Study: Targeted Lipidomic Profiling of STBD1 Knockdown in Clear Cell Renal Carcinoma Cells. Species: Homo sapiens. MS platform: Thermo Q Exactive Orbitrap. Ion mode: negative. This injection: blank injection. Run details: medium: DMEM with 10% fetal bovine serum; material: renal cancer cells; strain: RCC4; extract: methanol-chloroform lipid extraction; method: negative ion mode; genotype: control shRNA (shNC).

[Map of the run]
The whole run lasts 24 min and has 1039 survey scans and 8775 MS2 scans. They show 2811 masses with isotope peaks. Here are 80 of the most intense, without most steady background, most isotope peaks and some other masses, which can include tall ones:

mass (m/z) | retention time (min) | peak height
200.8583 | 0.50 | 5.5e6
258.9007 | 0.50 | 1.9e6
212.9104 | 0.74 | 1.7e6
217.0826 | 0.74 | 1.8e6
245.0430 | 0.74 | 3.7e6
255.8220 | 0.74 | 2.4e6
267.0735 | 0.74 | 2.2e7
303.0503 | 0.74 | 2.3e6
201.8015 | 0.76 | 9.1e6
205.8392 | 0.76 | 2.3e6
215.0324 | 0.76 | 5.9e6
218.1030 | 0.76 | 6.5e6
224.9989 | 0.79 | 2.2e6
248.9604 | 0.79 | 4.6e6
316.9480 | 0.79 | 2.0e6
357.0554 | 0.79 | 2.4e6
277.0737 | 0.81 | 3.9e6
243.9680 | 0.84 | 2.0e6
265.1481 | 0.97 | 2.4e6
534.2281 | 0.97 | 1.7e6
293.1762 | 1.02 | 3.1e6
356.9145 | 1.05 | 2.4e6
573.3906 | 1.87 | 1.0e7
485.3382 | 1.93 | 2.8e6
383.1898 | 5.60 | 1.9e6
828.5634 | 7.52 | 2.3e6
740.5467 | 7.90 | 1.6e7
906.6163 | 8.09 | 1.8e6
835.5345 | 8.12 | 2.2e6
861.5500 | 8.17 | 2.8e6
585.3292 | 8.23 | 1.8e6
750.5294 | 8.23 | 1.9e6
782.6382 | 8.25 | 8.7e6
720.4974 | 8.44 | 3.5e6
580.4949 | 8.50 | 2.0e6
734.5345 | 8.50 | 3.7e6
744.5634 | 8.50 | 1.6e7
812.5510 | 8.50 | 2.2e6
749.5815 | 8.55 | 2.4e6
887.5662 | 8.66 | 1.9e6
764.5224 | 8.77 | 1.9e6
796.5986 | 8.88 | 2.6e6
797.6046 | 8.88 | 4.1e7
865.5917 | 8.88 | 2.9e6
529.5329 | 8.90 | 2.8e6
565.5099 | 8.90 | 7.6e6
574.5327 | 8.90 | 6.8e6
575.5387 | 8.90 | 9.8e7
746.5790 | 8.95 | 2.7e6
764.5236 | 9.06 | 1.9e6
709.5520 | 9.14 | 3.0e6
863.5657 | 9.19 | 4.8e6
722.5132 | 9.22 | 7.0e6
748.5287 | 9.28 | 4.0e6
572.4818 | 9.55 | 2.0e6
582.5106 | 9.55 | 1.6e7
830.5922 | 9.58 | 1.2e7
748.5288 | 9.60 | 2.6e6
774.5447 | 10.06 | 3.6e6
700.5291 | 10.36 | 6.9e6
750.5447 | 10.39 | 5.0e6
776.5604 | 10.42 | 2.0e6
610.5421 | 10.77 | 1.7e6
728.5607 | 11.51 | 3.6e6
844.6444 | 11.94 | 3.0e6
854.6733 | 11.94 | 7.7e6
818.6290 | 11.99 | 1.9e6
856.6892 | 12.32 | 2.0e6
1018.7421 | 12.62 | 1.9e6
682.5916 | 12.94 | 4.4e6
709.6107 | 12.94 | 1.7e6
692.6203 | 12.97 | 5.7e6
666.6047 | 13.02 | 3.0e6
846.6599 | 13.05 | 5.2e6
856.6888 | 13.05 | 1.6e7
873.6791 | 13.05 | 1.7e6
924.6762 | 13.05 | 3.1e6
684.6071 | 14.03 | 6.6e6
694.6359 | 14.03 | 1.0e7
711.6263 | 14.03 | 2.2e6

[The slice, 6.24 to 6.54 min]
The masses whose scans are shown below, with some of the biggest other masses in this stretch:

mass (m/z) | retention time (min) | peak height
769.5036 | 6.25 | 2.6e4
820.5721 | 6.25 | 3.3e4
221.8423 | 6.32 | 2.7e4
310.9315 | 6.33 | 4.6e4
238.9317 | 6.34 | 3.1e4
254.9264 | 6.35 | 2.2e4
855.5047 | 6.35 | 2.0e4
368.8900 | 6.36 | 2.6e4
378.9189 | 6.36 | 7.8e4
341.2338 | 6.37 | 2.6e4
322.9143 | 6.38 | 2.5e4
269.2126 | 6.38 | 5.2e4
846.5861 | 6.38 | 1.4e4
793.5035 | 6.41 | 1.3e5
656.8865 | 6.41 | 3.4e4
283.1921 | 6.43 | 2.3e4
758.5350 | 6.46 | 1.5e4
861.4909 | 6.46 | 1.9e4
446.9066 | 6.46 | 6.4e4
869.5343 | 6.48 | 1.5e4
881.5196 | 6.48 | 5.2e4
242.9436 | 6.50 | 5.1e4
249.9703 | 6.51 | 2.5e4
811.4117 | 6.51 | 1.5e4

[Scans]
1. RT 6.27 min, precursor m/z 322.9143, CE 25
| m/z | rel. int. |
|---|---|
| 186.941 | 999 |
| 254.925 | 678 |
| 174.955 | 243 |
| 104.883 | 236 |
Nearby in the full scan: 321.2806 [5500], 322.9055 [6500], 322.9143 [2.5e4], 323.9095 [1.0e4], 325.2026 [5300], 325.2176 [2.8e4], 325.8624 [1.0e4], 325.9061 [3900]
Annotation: Likely salt cluster ion: C2H6O7F3Na2K2-.

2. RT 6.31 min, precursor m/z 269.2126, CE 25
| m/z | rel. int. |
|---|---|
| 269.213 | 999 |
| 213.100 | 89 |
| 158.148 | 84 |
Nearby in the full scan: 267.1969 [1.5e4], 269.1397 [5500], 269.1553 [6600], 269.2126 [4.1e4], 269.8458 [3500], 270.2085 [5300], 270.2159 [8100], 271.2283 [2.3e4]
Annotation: Ion formula probably C16H29O3-. A better scan would help confirm this.

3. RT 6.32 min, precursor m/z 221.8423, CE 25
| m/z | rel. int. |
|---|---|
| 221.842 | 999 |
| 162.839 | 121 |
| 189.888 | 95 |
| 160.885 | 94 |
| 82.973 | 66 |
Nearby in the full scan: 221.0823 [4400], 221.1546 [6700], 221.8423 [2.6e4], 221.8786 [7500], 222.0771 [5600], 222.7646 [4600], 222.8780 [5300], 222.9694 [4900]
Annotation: Likely inorganic or metal-containing ion.

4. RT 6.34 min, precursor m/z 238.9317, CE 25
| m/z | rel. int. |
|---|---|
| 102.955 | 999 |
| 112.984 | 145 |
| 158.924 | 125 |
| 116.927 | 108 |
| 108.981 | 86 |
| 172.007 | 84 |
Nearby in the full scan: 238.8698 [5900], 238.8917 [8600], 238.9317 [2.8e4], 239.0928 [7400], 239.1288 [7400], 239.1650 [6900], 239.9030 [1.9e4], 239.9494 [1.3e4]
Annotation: Likely inorganic or metal-containing ion. A better scan would help confirm this. The spectrum may be mixed.

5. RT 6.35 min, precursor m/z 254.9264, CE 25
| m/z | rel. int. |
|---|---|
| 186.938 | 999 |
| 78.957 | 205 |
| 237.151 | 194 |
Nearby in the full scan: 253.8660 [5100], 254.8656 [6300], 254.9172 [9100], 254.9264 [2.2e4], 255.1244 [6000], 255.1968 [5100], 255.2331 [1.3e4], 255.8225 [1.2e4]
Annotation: Likely inorganic or metal-containing ion. A better scan would help confirm this. The spectrum may be mixed.

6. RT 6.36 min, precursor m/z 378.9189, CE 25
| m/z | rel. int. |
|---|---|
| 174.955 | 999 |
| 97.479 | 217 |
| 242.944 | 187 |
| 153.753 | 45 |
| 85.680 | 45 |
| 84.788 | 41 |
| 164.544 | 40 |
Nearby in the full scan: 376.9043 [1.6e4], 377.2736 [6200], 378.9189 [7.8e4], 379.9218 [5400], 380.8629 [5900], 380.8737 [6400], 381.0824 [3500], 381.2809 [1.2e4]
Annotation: Likely inorganic or metal-containing ion.

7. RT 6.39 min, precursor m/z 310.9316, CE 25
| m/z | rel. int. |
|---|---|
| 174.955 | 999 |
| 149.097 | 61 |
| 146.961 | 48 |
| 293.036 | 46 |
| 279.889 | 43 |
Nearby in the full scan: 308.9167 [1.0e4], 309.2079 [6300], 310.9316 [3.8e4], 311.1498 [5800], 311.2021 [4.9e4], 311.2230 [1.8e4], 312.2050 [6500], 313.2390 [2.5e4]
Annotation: Likely inorganic or metal-containing ion. The spectrum may be mixed.

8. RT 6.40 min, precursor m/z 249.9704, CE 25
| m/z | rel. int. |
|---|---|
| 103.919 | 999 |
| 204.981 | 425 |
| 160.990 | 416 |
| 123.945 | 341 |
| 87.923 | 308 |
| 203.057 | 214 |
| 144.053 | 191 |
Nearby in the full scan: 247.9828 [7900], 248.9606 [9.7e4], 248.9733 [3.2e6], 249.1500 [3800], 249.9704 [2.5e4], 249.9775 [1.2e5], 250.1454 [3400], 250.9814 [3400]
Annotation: Likely inorganic or metal-containing ion. The spectrum may be mixed.

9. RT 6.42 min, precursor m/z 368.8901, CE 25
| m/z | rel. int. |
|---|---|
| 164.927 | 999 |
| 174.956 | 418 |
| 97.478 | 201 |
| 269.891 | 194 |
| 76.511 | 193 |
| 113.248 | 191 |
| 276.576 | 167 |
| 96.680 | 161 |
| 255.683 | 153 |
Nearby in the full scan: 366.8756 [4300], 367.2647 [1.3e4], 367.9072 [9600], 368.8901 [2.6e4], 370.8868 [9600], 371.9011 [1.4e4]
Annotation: Likely inorganic or metal-containing ion. A better scan would help confirm this.

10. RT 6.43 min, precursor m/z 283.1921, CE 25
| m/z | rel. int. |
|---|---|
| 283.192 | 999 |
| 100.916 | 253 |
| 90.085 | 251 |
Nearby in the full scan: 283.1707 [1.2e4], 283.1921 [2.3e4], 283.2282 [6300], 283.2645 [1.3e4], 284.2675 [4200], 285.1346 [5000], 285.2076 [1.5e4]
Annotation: Ion formula probably C16H27O4-. A better scan would help confirm this. The spectrum may be mixed.

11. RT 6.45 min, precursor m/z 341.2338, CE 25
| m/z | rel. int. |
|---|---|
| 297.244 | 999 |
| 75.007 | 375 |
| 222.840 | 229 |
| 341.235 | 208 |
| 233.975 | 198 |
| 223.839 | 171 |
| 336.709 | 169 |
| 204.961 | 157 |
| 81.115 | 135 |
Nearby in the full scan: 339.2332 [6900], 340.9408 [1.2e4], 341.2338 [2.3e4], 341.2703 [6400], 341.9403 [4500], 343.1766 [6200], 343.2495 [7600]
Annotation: Ion formula probably C19H33O5-. Much of the strong signal is not assigned to this ion.

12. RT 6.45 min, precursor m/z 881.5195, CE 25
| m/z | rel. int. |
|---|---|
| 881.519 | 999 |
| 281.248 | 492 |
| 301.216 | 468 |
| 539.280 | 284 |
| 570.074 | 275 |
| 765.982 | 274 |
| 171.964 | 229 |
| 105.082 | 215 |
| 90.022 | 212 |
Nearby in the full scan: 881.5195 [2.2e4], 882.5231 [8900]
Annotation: C47H78O13P-; most likely C47H79O13P as [M-H]-. No structure assigned.

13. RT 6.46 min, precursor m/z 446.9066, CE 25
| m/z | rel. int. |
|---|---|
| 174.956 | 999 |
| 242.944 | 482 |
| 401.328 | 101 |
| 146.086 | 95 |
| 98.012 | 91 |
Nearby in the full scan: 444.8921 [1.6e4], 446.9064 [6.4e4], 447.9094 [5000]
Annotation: Likely inorganic or metal-containing ion.

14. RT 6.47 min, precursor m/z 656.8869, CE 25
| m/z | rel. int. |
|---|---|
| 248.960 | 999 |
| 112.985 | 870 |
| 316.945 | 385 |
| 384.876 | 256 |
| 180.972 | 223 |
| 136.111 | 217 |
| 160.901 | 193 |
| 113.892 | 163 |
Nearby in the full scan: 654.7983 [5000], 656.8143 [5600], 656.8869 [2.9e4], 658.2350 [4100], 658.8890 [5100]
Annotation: Likely inorganic or metal-containing ion.

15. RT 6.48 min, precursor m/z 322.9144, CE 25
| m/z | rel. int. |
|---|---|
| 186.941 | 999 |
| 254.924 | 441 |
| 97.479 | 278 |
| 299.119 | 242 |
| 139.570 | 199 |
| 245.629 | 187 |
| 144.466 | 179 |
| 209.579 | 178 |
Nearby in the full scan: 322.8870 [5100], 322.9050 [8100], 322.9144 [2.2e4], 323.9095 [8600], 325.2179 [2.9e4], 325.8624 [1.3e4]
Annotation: Likely salt cluster ion: C2H6O7F3Na2K2-. A better scan would help confirm this.

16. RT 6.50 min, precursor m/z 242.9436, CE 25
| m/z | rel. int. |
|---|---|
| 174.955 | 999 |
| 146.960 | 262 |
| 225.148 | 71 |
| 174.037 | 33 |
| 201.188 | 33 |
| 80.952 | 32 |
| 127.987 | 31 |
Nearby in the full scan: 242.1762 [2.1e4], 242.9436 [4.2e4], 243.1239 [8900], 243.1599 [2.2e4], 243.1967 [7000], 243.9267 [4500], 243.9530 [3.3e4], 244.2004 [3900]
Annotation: Likely inorganic or metal-containing ion. A better scan would help confirm this.

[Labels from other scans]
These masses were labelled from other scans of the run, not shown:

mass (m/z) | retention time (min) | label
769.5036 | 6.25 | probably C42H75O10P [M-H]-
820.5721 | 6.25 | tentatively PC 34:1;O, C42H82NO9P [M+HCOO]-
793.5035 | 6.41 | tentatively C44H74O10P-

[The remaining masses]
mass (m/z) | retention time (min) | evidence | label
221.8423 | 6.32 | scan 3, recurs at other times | probably an inorganic or metal-containing ion (perhaps background, or a peak's tail)
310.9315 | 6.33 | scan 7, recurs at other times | probably an inorganic or metal-containing ion (perhaps background, or a peak's tail)
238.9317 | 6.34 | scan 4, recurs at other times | probably an inorganic or metal-containing ion (perhaps background, or a peak's tail)
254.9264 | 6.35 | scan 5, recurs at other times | probably an inorganic or metal-containing ion (perhaps background, or a peak's tail)
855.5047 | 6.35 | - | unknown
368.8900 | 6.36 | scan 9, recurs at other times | probably an inorganic or metal-containing ion (perhaps background, or a peak's tail)
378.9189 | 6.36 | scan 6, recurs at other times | probably an inorganic or metal-containing ion (perhaps background, or a peak's tail)
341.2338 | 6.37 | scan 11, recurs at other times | tentatively C19H33O5- (the spectrum may be mixed) (perhaps background, or a peak's tail)
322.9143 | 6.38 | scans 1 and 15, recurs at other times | probably a salt cluster ion (perhaps background, or a peak's tail)
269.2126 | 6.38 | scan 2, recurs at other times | tentatively C16H29O3- (perhaps background, or a peak's tail)
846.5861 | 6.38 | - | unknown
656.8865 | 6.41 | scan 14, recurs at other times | probably an inorganic or metal-containing ion (perhaps background, or a peak's tail)
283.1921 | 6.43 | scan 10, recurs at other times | tentatively C16H27O4- (the spectrum may be mixed) (perhaps background, or a peak's tail)
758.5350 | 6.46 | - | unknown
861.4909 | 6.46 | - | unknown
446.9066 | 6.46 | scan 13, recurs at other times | probably an inorganic or metal-containing ion (perhaps background, or a peak's tail)
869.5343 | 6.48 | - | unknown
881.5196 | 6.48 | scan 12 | probably C47H79O13P [M-H]-
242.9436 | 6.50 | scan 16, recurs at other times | probably an inorganic or metal-containing ion (perhaps background, or a peak's tail)
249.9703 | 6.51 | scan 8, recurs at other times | probably an inorganic or metal-containing ion (perhaps background, or a peak's tail)
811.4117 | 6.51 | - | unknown